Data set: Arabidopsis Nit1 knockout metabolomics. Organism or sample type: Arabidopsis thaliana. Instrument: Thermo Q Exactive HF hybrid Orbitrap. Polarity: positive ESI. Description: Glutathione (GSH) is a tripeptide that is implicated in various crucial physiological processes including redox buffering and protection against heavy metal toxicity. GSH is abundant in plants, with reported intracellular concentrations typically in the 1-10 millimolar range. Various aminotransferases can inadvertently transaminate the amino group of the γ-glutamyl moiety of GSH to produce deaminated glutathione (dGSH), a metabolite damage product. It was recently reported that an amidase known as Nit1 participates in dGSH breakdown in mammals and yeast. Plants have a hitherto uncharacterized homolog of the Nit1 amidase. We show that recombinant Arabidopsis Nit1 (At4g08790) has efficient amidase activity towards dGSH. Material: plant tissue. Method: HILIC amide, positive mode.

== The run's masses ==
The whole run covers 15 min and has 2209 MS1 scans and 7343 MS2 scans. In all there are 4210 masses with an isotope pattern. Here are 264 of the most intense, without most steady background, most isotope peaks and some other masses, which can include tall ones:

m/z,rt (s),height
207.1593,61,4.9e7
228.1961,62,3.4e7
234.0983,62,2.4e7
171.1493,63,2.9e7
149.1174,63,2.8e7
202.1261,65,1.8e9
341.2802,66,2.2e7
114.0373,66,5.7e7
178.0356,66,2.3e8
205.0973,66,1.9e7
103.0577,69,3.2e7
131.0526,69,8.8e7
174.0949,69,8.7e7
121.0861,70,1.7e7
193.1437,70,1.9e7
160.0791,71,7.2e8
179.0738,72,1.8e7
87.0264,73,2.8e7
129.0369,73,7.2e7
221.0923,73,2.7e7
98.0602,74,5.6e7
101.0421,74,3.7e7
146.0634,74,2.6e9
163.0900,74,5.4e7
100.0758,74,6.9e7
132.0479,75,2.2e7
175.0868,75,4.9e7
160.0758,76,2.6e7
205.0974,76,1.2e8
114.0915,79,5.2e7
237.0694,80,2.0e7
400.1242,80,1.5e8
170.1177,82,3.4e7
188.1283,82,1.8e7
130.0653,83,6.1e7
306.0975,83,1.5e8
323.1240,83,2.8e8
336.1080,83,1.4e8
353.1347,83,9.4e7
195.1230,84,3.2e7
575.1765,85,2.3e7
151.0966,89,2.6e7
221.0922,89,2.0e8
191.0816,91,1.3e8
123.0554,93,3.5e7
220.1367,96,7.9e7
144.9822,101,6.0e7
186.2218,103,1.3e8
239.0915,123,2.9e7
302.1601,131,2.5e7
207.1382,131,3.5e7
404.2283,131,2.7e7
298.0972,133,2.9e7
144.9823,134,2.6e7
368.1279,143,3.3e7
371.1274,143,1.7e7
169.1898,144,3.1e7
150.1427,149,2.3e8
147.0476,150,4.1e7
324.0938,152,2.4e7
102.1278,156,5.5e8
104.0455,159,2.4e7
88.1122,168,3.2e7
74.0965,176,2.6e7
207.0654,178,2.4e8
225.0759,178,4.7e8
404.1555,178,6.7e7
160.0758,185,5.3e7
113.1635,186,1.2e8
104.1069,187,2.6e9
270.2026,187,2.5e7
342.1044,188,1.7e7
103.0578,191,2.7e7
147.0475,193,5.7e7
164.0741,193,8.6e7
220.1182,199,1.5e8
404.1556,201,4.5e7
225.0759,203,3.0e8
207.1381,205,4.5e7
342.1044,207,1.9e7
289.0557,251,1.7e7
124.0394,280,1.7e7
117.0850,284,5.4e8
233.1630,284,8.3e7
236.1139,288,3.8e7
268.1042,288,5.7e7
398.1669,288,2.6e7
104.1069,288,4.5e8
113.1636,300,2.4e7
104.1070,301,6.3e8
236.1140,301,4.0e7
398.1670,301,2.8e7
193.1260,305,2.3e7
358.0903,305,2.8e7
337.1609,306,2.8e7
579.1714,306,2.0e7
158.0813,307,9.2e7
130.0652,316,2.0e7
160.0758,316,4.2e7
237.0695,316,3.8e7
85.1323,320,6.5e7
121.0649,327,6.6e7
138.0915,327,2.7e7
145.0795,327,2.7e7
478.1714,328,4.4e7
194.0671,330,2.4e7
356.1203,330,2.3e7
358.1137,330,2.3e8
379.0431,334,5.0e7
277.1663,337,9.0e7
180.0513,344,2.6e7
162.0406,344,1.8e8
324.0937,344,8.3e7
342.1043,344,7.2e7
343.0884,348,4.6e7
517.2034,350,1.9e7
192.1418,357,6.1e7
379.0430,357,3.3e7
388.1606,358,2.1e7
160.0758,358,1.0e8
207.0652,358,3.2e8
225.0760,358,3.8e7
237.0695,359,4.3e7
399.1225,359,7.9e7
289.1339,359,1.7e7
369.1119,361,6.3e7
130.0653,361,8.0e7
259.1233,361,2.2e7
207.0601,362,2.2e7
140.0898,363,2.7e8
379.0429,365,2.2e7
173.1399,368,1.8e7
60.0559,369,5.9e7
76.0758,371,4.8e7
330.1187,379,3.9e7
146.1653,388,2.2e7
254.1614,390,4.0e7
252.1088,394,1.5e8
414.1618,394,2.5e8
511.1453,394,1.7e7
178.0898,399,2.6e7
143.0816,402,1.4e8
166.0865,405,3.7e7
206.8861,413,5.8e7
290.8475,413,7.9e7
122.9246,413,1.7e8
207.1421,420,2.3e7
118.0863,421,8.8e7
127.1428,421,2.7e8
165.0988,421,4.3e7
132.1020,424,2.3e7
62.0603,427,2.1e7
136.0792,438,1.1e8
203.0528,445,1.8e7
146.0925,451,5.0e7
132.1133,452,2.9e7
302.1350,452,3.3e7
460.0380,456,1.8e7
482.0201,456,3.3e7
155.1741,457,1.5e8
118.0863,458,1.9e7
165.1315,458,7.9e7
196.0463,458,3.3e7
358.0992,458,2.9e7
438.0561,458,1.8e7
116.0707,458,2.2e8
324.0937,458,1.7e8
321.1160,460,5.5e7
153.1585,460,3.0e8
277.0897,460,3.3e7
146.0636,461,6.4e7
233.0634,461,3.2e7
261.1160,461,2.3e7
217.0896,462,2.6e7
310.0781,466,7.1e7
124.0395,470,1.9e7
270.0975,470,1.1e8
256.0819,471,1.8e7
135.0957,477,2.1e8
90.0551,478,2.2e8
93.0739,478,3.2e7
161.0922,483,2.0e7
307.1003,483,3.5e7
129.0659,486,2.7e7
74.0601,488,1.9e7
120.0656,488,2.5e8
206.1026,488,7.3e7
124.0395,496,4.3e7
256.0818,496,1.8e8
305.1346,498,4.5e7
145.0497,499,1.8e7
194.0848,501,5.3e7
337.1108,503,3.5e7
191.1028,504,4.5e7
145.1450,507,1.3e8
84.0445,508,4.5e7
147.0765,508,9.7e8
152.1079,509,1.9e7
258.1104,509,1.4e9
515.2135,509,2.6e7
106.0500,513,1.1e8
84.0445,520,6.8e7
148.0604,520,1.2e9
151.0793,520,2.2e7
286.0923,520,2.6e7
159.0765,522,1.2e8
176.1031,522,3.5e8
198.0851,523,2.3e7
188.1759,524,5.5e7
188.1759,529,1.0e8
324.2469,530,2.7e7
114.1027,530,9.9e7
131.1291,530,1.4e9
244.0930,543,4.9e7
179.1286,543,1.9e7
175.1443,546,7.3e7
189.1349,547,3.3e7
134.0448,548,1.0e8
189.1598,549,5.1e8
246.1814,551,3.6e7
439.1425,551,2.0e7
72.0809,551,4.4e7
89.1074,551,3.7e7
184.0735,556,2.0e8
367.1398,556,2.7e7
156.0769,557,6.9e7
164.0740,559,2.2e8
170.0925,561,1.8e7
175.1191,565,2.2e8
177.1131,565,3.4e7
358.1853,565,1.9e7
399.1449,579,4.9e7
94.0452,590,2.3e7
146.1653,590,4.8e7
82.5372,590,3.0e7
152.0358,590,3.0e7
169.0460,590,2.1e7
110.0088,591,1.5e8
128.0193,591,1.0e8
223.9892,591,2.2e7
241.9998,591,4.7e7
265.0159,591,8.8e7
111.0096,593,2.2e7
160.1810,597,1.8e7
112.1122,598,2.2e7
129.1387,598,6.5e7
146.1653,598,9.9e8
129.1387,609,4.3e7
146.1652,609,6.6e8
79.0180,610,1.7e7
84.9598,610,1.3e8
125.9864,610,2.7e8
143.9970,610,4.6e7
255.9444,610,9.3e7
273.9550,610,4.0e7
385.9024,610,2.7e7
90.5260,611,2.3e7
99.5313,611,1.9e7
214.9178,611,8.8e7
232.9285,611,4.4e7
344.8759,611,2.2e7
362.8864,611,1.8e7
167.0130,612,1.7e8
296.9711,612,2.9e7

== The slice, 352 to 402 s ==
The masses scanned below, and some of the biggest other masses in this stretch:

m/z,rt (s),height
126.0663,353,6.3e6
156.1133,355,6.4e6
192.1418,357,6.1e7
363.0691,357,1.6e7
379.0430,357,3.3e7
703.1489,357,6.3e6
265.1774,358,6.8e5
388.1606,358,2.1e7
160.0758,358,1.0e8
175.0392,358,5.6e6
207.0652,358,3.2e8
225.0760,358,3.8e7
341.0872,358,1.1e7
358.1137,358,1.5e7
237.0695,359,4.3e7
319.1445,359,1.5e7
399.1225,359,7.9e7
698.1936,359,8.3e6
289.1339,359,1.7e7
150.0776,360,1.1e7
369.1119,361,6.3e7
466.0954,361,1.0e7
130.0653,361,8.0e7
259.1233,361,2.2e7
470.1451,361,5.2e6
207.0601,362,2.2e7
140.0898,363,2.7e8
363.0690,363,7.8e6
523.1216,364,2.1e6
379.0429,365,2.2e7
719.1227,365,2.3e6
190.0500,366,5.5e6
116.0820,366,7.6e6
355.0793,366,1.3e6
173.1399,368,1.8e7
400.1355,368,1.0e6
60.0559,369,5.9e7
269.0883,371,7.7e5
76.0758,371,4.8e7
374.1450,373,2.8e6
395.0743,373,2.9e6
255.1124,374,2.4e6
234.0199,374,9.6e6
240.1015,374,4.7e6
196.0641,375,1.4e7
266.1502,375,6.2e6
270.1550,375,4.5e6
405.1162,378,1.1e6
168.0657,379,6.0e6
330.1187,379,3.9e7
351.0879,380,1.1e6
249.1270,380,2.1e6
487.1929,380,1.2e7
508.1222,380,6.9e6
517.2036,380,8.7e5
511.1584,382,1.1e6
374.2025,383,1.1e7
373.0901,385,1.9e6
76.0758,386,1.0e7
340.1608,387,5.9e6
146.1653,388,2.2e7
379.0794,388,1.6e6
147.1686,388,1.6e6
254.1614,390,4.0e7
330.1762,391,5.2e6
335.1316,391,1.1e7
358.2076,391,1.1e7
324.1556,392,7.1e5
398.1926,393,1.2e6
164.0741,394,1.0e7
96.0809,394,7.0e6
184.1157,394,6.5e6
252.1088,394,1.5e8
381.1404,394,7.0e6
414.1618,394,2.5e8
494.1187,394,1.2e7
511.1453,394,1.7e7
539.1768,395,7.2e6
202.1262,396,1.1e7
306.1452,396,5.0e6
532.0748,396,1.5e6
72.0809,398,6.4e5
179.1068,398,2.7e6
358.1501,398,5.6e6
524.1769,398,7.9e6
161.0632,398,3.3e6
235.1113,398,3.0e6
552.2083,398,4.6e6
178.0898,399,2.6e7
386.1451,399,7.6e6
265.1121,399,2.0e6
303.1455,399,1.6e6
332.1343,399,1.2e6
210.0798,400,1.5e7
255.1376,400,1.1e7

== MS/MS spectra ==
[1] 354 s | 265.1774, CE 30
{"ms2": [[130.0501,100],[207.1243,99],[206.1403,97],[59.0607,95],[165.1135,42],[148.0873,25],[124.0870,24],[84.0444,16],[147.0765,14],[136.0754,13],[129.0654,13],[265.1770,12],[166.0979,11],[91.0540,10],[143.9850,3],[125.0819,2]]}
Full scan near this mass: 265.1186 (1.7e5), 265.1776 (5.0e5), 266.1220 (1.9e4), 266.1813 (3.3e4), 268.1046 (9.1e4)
Low-mass fragments fit 166.0979 C8H12N3O+, 165.1135 C8H13N4+, 148.0873 C8H10N3+, 147.0765 C5H11N2O3+, 124.0870 C6H10N3+, 59.0607 C2H7N2+. Formula: undetermined. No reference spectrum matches.

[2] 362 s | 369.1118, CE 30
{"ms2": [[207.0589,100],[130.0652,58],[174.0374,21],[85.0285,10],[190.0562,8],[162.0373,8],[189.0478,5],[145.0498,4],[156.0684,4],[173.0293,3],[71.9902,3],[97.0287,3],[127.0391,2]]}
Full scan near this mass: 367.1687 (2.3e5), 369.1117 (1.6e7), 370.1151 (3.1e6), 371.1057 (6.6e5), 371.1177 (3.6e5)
[M+H]+ of C16H20N2O6S, probably 3-Indolylmethyldesulfoglucosinolate, OCC1OC(SC(Cc2c[nH]c3ccccc23)=NO)C(O)C(O)C1O. (p = 0.78).
Candidates for C16H20N2O6S [M+H]+, with the chance of each:
  3-Indolylmethyldesulfoglucosinolate, OCC1OC(SC(Cc2c[nH]c3ccccc23)=NO)C(O)C(O)C1O 78%
  not listed 22%
Peak formulas, by exact mass:
  m/z 207.0589 C10H11N2OS+ (*SC(Cc1c[nH]c2ccccc12)=NO)
  m/z 189.0478 C10H9N2S+
  m/z 174.0374 C10H8NS+
  m/z 162.0373 C9H8NS+
  m/z 130.0652 C9H8N+ indolylmethyl (quinolinium)
  m/z 85.0285 C4H5O2+

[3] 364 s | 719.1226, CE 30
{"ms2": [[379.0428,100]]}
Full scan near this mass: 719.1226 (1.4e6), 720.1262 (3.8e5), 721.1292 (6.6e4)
C30H32KO18+; most likely C30H32O18 as [M+K]+. No structure assigned. This ion alone may not settle the call. (p = 0.81).
Peak formulas, by exact mass:
  m/z 379.0428 C15H16KO9+

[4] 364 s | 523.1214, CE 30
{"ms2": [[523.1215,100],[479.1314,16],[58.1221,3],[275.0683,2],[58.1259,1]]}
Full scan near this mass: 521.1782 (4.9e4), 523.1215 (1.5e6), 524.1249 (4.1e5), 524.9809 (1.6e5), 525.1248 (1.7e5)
C25H24NaO11+; most likely C25H24O11 as [M+Na]+. No structure assigned. (p = 0.98).
Candidates for C25H24O11 [M+Na]+, with the chance of each:
  Cc1ccc(-c2coc3cc(OC4OC(COC(=O)CC(=O)O)C(O)C(O)C4O)ccc3c2=O)cc1 7%
  Cc1c(OC2OC(COC(=O)CC(=O)O)C(O)C(O)C2O)ccc2c(-c3ccccc3)cc(=O)oc12 (in silico) 6%
  not listed 87%
Peak formulas, by exact mass:
  m/z 523.1215 C25H24NaO11+ precursor
  m/z 479.1314 C24H24NaO9+
  m/z 275.0683 C16H12NaO3+

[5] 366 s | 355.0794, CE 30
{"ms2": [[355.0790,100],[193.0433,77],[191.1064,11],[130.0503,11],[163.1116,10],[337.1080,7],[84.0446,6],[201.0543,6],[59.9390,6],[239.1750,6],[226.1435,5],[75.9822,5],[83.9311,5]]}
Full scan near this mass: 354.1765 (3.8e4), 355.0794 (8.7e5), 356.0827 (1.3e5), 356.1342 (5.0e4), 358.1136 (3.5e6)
Composition C14H20KO8+; not identified further. This ion alone may not settle the call.

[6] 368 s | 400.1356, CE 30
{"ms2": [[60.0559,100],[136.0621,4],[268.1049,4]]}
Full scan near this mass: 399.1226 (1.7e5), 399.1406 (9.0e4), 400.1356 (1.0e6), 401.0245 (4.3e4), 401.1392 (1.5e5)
Tentative formulas, best first: C16H22N3O9+, score 0.88. If right, neutral C16H21N3O9, [M+H]+. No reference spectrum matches.

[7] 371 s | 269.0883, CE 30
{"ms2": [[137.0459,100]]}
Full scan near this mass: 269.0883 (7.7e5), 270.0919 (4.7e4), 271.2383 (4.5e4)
C10H13N4O5+; most likely C10H12N4O5 as [M+H]+. No structure assigned. This scan alone may not settle the call. (p = 0.73).
Candidates for C10H12N4O5 [M+H]+, with the chance of each:
  Inosine, O=c1nc[nH]c2c1ncn2C1OC(CO)C(O)C1O 32%
  Allopurinol riboside, OCC1OC(n2ncc3c(O)ncnc32)C(O)C1O 9%
  not listed 59%
Peak formulas, by exact mass:
  m/z 137.0459 C5H5N4O+

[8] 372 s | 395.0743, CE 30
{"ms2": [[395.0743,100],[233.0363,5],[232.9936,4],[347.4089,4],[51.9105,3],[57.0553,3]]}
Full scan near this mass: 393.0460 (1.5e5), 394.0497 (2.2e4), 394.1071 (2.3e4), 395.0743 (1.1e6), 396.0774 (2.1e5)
Composition C16H20KO9+; not identified further. This ion alone may not settle the call.

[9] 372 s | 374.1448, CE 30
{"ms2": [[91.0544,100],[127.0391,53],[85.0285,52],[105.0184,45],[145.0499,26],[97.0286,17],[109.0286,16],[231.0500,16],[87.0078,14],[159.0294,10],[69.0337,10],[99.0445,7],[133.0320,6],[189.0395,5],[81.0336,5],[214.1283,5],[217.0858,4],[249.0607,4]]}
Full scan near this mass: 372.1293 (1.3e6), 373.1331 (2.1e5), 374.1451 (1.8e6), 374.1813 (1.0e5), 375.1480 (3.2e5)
[M+NH4]+ of C16H20O9; a weak lead is O=C(O)CC(=O)OCC1OC(OCc2ccccc2)C(O)C(O)C1O or something close to it. (p = 0.56). Class: Organooxygen compounds.
Peak formulas, by exact mass:
  m/z 231.0500 C9H11O7+
  m/z 189.0395 C7H9O6+
  m/z 159.0294 C6H7O5+
  m/z 145.0499 C6H9O4+
  m/z 127.0391 C6H7O3+
  m/z 109.0286 C6H5O2+
  m/z 105.0184 C3H5O4+
  m/z 99.0445 C5H7O2+
  m/z 97.0286 C5H5O2+
  m/z 91.0544 C7H7+
  m/z 87.0078 C3H3O3+
  m/z 85.0285 C4H5O2+
  m/z 81.0336 C5H5O+
  m/z 69.0337 C4H5O+

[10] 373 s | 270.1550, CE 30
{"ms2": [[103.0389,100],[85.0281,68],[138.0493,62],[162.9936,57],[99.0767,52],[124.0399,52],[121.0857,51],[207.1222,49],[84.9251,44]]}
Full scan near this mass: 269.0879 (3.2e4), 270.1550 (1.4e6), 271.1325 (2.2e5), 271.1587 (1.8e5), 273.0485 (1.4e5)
Best ion formula, uncertain: C10H24NO7+. This scan alone may not settle the call. (p = 0.80).
Candidates for C10H20O7 [M+NH4]+, with the chance of each:
  2,3-Butanediol glucoside, CC(O)C(C)OC1OC(CO)C(O)C(O)C1O 10%
  not listed 90%
Peak formulas, by exact mass:
  m/z 207.1222 C9H19O5+
  m/z 124.0399 C6H6NO2+
  m/z 121.0857 C5H13O3+
  m/z 103.0389 C4H7O3+
  m/z 85.0281 C4H5O2+

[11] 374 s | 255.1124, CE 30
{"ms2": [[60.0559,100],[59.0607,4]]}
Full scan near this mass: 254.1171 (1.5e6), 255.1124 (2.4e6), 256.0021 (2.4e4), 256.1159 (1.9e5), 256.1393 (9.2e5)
Best ion formula, uncertain: C7H19N4O4S+. (p = 0.53).
Peak formulas, by exact mass:
  m/z 59.0607 C2H7N2+

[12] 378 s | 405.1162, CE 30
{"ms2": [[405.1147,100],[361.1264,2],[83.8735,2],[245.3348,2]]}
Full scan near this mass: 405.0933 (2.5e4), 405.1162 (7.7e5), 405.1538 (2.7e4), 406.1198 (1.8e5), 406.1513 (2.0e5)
Composition C15H26KO10+; not identified further. This ion alone may not settle the call.

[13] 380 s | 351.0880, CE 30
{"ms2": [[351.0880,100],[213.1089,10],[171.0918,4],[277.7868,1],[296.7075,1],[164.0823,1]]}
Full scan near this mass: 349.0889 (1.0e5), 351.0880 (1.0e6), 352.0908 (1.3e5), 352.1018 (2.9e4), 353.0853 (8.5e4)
Best ion formula, uncertain: C12H24KO7S+. This ion alone may not settle the call.

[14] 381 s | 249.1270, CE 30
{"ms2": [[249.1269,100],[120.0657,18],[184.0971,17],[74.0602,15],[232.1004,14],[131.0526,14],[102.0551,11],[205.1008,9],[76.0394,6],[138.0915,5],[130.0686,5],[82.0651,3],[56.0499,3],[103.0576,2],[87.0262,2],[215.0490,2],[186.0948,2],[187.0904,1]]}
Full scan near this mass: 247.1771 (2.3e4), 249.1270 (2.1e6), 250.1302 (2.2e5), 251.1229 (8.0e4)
C10H21N2O3S+; most likely C10H20N2O3S as [M+H]+. No structure assigned. (p = 0.89).
Peak formulas, by exact mass:
  m/z 249.1269 C10H21N2O3S+ precursor
  m/z 232.1004 C10H18NO3S+
  m/z 205.1008 C8H17N2O2S+
  m/z 187.0904 C8H15N2OS+
  m/z 186.0948 C9H16NOS+
  m/z 184.0971 C9H14NO3+
  m/z 138.0915 C8H12NO+
  m/z 131.0526 C6H11OS+
  m/z 130.0686 C6H12NS+
  m/z 120.0657 C4H10NO3+
  m/z 102.0551 C4H8NO2+
  m/z 87.0262 C4H7S+
  m/z 82.0651 C5H8N+
  m/z 76.0394 C2H6NO2+
  m/z 74.0602 C3H8NO+
  m/z 56.0499 C3H6N+

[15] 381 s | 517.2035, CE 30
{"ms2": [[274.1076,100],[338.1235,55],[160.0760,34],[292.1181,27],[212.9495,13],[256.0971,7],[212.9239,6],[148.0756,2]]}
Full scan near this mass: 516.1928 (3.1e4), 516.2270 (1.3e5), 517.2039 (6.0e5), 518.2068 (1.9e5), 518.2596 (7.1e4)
Tentative formulas, best first: C22H33N2O12+, score 0.88. Under C22H33N2O12+: fragment formulas: 338.1235 C16H20NO7+, 292.1181 C15H18NO5+, 274.1076 C15H16NO4+, 256.0971 C15H14NO3+, 160.0760 C10H10NO+. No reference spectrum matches.

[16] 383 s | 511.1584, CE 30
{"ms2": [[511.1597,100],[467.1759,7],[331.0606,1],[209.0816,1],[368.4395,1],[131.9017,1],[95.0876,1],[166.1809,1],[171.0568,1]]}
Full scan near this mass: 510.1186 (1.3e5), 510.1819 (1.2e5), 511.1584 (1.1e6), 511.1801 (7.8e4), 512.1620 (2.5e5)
Composition C22H32KO11+; not identified further. This ion alone may not settle the call.

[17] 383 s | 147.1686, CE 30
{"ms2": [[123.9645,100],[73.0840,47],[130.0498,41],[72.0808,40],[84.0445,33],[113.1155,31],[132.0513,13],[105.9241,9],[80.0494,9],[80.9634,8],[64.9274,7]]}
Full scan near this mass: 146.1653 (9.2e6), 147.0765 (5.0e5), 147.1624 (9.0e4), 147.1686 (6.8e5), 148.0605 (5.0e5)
Composition C7H20N3+; not identified further. The selected precursor is its M+1 isotope peak. The spectrum may be mixed.

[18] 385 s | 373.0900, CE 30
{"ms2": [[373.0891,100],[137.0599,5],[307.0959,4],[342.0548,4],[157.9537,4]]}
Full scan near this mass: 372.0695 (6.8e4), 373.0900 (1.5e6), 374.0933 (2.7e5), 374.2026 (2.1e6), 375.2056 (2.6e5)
Composition C14H22KO9+; not identified further. This ion alone may not settle the call.

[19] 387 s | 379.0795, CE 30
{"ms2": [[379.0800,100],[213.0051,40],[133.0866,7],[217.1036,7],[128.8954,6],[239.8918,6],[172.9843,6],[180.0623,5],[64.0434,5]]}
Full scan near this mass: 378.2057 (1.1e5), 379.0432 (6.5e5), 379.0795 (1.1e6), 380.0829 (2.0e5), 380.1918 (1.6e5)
Composition C16H20KO8+; not identified further. This ion alone may not settle the call.

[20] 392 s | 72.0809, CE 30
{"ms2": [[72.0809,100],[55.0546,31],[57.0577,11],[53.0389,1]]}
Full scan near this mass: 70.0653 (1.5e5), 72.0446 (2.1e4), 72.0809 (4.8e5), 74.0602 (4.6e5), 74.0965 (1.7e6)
Composition C4H10N+; not identified further. May be an in-source fragment. (p = 1.00).
Peak formulas, by exact mass:
  m/z 72.0809 C4H10N+ precursor
  m/z 55.0546 C4H7+

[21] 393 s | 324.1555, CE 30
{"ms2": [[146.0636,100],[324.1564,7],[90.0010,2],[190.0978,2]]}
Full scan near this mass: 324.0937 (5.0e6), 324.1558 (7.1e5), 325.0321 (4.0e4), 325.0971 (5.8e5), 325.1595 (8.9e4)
Best ion formula, uncertain: C15H22N3O5+. This ion alone may not settle the call. Much of the strong signal is not assigned to this ion. The spectrum may be mixed.

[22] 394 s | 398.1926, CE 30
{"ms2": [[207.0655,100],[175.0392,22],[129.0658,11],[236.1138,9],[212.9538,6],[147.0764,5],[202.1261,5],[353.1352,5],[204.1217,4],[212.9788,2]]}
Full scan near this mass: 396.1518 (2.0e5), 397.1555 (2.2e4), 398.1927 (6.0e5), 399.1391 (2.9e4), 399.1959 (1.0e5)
C18H28N3O7+; most likely C18H24N2O7 as [M+NH4]+. No structure assigned. (p = 0.86). Class: Carboxylic acids and derivatives.
Candidates for C18H24N2O7 [M+NH4]+, with the chance of each:
  CCOc1c(OC)cc(C=CC(=O)NC(CCC(N)=O)C(=O)O)cc1OC (in silico) 13%
  not listed 87%
Peak formulas, by exact mass:
  m/z 353.1352 C16H21N2O7+
  m/z 236.1138 C9H18NO6+
  m/z 207.0655 C11H11O4+
  m/z 175.0392 C10H7O3+
  m/z 147.0764 C5H11N2O3+
  m/z 129.0658 C5H9N2O2+

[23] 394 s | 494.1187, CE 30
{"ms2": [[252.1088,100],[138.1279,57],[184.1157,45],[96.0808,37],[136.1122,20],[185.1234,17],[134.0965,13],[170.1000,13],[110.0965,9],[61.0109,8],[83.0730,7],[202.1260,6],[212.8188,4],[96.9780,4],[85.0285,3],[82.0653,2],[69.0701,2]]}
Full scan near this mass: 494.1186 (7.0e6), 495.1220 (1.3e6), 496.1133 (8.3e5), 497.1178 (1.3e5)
[M+H]+ of C16H31NO10S3, probably (Methylsulfinyl)octyl glucosinolate, C[S+]([O-])CCCCCCCCC(=NOS(=O)(=O)O)SC1OC(CO)C(O)C(O)C1O. (p = 0.80).
Candidates for C16H31NO10S3 [M+H]+, with the chance of each:
  (Methylsulfinyl)octyl glucosinolate, C[S+]([O-])CCCCCCCCC(=NOS(=O)(=O)O)SC1OC(CO)C(O)C(O)C1O 80%
  not listed 20%
Peak formulas, by exact mass:
  m/z 202.1260 C10H20NOS+
  m/z 184.1157 C10H18NS+
  m/z 170.1000 C9H16NS+
  m/z 138.1279 C9H16N+
  m/z 136.1122 C9H14N+
  m/z 134.0965 C9H12N+
  m/z 110.0965 C7H12N+
  m/z 96.0808 C6H10N+
  m/z 61.0109 C2H5S+

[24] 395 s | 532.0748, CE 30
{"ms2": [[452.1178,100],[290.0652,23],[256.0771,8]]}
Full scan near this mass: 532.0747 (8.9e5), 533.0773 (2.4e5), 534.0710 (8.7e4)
Appears at about the same time as scan 23, and together they fit one molecule, C16H31NO10S3, as [M+H]+ there and [M+K]+ here. [M+K]+ of C16H31NO10S3, probably (Methylsulfinyl)octyl glucosinolate, C[S+]([O-])CCCCCCCCC(=NOS(=O)(=O)O)SC1OC(CO)C(O)C(O)C1O. (p = 0.74). Class: Organooxygen compounds. This ion alone may not settle the call.
Peak formulas, by exact mass:
  m/z 452.1178 C16H31KNO7S2+
  m/z 256.0771 C10H19KNO2S+

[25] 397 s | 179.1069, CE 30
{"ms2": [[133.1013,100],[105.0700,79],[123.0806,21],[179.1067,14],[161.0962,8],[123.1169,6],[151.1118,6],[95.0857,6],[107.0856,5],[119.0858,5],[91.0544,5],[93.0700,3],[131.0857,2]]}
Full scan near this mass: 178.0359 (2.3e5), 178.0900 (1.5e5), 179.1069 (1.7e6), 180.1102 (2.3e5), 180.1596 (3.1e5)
Composition C11H15O2+; not identified further. (p = 1.00).
Peak formulas, by exact mass:
  m/z 179.1067 C11H15O2+ precursor
  m/z 161.0962 C11H13O+
  m/z 151.1118 C10H15O+
  m/z 133.1013 C10H13+
  m/z 123.1169 C9H15+
  m/z 123.0806 C8H11O+
  m/z 119.0858 C9H11+
  m/z 107.0856 C8H11+
  m/z 105.0700 C8H9+
  m/z 95.0857 C7H11+
  m/z 91.0544 C7H7+

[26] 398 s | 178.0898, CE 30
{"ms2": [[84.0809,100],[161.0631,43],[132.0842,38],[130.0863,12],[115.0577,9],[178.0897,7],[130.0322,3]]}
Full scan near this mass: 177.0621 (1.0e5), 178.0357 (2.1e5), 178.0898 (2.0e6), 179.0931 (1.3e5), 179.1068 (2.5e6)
C7H16NO2S+; most likely C7H15NO2S as [M+H]+. No structure assigned. (p = 1.00). Class: Carboxylic acids and derivatives.
Candidates for C7H15NO2S [M+H]+, with the chance of each:
  Dihomomethionine, CSCCCCC(N)C(=O)O 19%
  not listed 81%
Peak formulas, by exact mass:
  m/z 178.0897 C7H16NO2S+ precursor
  m/z 161.0631 C7H13O2S+
  m/z 132.0842 C6H14NS+
  m/z 130.0863 C6H12NO2+
  m/z 115.0577 C6H11S+
  m/z 84.0809 C5H10N+

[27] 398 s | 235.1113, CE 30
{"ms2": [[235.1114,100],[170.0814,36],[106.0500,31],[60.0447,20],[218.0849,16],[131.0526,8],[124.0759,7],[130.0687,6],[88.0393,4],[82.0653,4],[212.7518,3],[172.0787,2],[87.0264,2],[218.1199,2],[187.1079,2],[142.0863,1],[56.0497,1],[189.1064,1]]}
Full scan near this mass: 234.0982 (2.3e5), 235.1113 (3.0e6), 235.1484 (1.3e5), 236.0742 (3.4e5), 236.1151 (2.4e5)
C9H19N2O3S+; most likely C9H18N2O3S as [M+H]+. No structure assigned. (p = 0.97). Class: Carboxylic acids and derivatives.
Peak formulas, by exact mass:
  m/z 235.1114 C9H19N2O3S+ precursor
  m/z 218.0849 C9H16NO3S+
  m/z 187.1079 C8H15N2O3+
  m/z 172.0787 C8H14NOS+
  m/z 170.0814 C8H12NO3+
  m/z 131.0526 C6H11OS+
  m/z 130.0687 C6H12NS+
  m/z 124.0759 C7H10NO+
  m/z 106.0500 C3H8NO3+
  m/z 88.0393 C3H6NO2+
  m/z 87.0264 C4H7S+
  m/z 82.0653 C5H8N+
  m/z 60.0447 C2H6NO+

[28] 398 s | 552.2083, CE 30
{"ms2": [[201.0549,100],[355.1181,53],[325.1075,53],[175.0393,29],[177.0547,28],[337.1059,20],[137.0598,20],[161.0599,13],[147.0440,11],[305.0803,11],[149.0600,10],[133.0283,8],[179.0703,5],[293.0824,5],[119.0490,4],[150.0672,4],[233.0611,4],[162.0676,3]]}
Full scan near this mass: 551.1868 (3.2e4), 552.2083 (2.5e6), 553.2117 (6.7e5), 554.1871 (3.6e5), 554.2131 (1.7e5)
C26H34NO12+; most likely C26H30O12 as [M+NH4]+. No structure assigned. (p = 0.99).
Peak formulas, by exact mass:
  m/z 355.1181 C20H19O6+
  m/z 325.1075 C19H17O5+
  m/z 201.0549 C12H9O3+
  m/z 179.0703 C10H11O3+
  m/z 177.0547 C10H9O3+
  m/z 175.0393 C10H7O3+
  m/z 161.0599 C10H9O2+
  m/z 149.0600 C9H9O2+
  m/z 147.0440 C9H7O2+
  m/z 137.0598 C8H9O2+
  m/z 133.0283 C8H5O2+
  m/z 119.0490 C8H7O+

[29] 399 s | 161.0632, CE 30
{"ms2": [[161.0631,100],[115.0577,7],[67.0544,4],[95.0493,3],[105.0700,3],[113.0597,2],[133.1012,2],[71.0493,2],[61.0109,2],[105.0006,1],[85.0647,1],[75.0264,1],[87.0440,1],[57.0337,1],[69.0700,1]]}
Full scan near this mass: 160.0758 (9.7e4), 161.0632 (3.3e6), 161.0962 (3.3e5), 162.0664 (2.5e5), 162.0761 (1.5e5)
Elutes with scan 26, and the two masses fit one molecule, C7H15NO2S, as [M+H]+ there and [M+H-NH3]+ here. The ion is then C7H13O2S+.
Peak formulas, by exact mass:
  m/z 161.0631 C7H13O2S+ precursor
  m/z 115.0577 C6H11S+
  m/z 113.0597 C6H9O2+
  m/z 105.0006 C3H5O2S+
  m/z 95.0493 C6H7O+
  m/z 87.0440 C4H7O2+
  m/z 85.0647 C5H9O+
  m/z 75.0264 C3H7S+
  m/z 71.0493 C4H7O+
  m/z 69.0700 C5H9+
  m/z 67.0544 C5H7+
  m/z 61.0109 C2H5S+
  m/z 57.0337 C3H5O+

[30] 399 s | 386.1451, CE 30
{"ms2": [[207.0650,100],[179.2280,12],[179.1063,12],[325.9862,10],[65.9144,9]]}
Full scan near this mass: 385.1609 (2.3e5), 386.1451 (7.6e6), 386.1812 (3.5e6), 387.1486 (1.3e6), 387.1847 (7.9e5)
Composition C17H24NO9+; not identified further. (p = 0.94).
Peak formulas, by exact mass:
  m/z 207.0650 C11H11O4+
  m/z 179.1063 C11H15O2+

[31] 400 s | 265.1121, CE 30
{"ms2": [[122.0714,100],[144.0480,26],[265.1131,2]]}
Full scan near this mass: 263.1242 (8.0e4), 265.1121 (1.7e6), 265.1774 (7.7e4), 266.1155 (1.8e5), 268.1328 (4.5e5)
Composition C12H17N4OS+; not identified further. (p = 1.00). Class: Diazines.
Peak formulas, by exact mass:
  m/z 265.1131 C12H17N4OS+ precursor
  m/z 144.0480 C6H10NOS+
  m/z 122.0714 C6H8N3+

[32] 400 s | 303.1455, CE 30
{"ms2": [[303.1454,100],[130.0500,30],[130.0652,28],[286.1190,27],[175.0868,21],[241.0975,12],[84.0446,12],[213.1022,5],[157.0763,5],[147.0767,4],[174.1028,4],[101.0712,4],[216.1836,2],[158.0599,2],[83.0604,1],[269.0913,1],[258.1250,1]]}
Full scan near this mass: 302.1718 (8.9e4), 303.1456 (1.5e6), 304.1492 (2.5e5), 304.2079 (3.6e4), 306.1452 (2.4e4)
Composition C15H19N4O3+; not identified further. (p = 0.95). Class: Carboxylic acids and derivatives.
Peak formulas, by exact mass:
  m/z 303.1454 C15H19N4O3+ precursor
  m/z 286.1190 C15H16N3O3+
  m/z 241.0975 C14H13N2O2+
  m/z 213.1022 C13H13N2O+
  m/z 175.0868 C10H11N2O+
  m/z 174.1028 C10H12N3+
  m/z 158.0599 C10H8NO+
  m/z 157.0763 C10H9N2+
  m/z 147.0767 C5H11N2O3+
  m/z 130.0652 C9H8N+
  m/z 130.0500 C5H8NO3+
  m/z 101.0712 C4H9N2O+
  m/z 84.0446 C4H6NO+

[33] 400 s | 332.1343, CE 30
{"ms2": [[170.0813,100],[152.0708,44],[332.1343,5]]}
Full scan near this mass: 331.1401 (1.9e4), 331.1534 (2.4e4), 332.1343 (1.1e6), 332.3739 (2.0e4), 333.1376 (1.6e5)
C14H22NO8+; most likely C14H21NO8 as [M+H]+. No structure assigned. (p = 0.99). Class: Pyridines and derivatives.
Candidates for C14H21NO8 [M+H]+, with the chance of each:
  Pyridoxine + O-Hex, Cc1ncc(COC2OC(CO)C(O)C(O)C2O)c(CO)c1O 16%
  Cc1ncc(CO)c(CO)c1OC1OC(CO)C(O)C(O)C1O (in silico) 5%
  not listed 79%
Peak formulas, by exact mass:
  m/z 332.1343 C14H22NO8+ precursor
  m/z 170.0813 C8H12NO3+
  m/z 152.0708 C8H10NO2+

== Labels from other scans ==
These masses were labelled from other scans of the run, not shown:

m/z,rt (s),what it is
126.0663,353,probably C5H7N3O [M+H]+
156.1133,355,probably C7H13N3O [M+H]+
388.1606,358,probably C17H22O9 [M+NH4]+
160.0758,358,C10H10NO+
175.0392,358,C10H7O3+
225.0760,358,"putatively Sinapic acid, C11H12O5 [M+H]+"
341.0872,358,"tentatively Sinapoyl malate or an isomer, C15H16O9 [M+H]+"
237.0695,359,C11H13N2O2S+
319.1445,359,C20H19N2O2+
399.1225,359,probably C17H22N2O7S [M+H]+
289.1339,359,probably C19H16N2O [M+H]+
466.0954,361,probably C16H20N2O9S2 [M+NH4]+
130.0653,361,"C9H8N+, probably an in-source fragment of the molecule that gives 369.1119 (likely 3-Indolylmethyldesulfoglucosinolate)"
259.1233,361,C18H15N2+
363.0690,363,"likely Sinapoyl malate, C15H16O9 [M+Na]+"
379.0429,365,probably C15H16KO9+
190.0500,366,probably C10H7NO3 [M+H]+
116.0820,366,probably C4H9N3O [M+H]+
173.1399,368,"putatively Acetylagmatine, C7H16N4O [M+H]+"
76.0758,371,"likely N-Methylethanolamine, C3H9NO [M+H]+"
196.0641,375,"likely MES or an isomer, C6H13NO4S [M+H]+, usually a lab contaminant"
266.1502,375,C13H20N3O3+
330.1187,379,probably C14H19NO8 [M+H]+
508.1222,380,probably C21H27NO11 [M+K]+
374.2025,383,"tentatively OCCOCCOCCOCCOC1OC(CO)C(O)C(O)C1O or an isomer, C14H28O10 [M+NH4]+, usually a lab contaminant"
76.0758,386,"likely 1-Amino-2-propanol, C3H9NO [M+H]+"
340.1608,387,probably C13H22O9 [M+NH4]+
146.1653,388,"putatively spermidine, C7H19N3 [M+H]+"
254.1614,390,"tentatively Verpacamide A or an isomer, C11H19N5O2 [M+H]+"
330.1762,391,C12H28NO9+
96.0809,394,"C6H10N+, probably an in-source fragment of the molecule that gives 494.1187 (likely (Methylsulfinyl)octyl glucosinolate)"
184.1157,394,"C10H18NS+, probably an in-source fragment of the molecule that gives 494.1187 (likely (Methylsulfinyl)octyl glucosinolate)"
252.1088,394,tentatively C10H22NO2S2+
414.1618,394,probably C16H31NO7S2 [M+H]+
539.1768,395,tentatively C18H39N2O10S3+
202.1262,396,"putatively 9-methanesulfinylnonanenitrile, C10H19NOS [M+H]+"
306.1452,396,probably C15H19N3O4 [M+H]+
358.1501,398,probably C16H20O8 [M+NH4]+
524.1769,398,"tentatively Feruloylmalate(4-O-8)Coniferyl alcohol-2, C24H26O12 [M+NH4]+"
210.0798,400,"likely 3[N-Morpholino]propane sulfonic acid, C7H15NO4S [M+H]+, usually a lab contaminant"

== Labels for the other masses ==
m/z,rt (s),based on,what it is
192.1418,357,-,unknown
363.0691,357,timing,probably [M+Na]+ of the molecule that gives 341.0872 (tentatively Sinapoyl malate or an isomer)
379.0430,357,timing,probably [M+K]+ of the molecule that gives 341.0872 (tentatively Sinapoyl malate or an isomer)
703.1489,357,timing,probably [2M+Na]+ of the molecule that gives 341.0872 (tentatively Sinapoyl malate or an isomer)
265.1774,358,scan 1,unknown
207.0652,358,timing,probably [M+H-H2O]+ of the molecule that gives 225.0760 (putatively Sinapic acid)
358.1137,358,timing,probably [M+NH4]+ of the molecule that gives 341.0872 (tentatively Sinapoyl malate or an isomer)
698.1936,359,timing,probably [2M+NH4]+ of the molecule that gives 341.0872 (tentatively Sinapoyl malate or an isomer)
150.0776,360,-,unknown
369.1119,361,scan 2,"likely 3-Indolylmethyldesulfoglucosinolate, C16H20N2O6S [M+H]+"
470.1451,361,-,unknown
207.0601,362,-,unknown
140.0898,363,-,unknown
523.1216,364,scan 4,probably C25H24O11 [M+Na]+
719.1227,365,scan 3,probably C30H32O18 [M+K]+
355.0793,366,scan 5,probably C14H20KO8+
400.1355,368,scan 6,unknown
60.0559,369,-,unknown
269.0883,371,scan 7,probably C10H12N4O5 [M+H]+
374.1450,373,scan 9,"tentatively O=C(O)CC(=O)OCC1OC(OCc2ccccc2)C(O)C(O)C1O or an isomer, C16H20O9 [M+NH4]+"
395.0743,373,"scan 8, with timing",probably [M+K]+ of the molecule that gives 374.1450 (tentatively O=C(O)CC(=O)OCC1OC(OCc2ccccc2)C(O)C(O)C1O or an isomer)
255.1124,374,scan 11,tentatively C7H19N4O4S+
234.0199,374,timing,"probably [M+K]+ of the molecule that gives 196.0641 (likely MES or an isomer), usually a lab contaminant"
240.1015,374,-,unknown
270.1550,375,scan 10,tentatively C10H24NO7+
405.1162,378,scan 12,probably C15H26KO10+
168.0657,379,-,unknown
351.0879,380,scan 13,tentatively C12H24KO7S+
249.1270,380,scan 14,probably C10H20N2O3S [M+H]+
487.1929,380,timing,probably [M+NH4]+ of the molecule that gives 508.1222 (C21H27NO11)
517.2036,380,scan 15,unknown
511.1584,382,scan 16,probably C22H32KO11+
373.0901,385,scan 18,probably C14H22KO9+
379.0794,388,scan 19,probably C16H20KO8+
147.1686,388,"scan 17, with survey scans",probably an isotope peak of 146.1653
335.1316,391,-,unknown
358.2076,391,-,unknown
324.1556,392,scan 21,tentatively C15H22N3O5+ (the spectrum may be mixed)
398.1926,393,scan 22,probably C18H24N2O7 [M+NH4]+
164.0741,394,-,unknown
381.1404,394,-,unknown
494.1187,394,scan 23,"likely (Methylsulfinyl)octyl glucosinolate, C16H31NO10S3 [M+H]+"
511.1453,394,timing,probably [M+NH4]+ of the molecule that gives 494.1187 (likely (Methylsulfinyl)octyl glucosinolate)
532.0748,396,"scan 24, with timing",probably [M+K]+ of the molecule that gives 494.1187 (likely (Methylsulfinyl)octyl glucosinolate)
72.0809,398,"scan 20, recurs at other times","C4H10N+ (perhaps background, or a peak's tail)"
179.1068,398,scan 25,C11H15O2+
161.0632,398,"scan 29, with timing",probably [M+H-NH3]+ of the molecule that gives 178.0898 (C7H15NO2S)
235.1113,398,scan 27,probably C9H18N2O3S [M+H]+
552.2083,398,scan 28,probably C26H30O12 [M+NH4]+
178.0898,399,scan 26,probably C7H15NO2S [M+H]+
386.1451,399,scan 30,C17H24NO9+
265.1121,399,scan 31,C12H17N4OS+
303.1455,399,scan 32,C15H19N4O3+
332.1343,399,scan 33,probably C14H21NO8 [M+H]+
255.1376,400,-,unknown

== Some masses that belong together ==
- At 358 s, 2 masses probably come from one molecule, putatively Sinapic acid (C11H12O5): 225.0760 [M+H]+ and 207.0652 [M+H-H2O]+.
- At 358 s, 6 masses probably come from one molecule, tentatively Sinapoyl malate or an isomer (C15H16O9): 341.0872 [M+H]+, 363.0691 [M+Na]+, 358.1137 [M+NH4]+, 379.0430 [M+K]+, 703.1489 [2M+Na]+ and 698.1936 [2M+NH4]+.
- At 361 s, 2 masses probably come from one molecule, likely 3-Indolylmethyldesulfoglucosinolate (C16H20N2O6S): 369.1119 [M+H]+ and 130.0653 fragment.
- At 373 s, 2 masses probably come from one molecule, tentatively O=C(O)CC(=O)OCC1OC(OCc2ccccc2)C(O)C(O)C1O or an isomer (C16H20O9): 374.1450 [M+NH4]+ and 395.0743 [M+K]+.
- At 375 s, 2 masses probably come from one molecule, likely MES or an isomer (C6H13NO4S), usually a lab contaminant: 196.0641 [M+H]+ and 234.0199 [M+K]+.
- At 380 s, 2 masses probably come from one molecule, C21H27NO11: 508.1222 [M+K]+ and 487.1929 [M+NH4]+.
- At 394 s, 5 masses probably come from one molecule, likely (Methylsulfinyl)octyl glucosinolate (C16H31NO10S3): 494.1187 [M+H]+, 511.1453 [M+NH4]+, 532.0748 [M+K]+, 96.0809 fragment and 184.1157 fragment.
- At 399 s, 2 masses probably come from one molecule, C7H15NO2S: 178.0898 [M+H]+ and 161.0632 [M+H-NH3]+.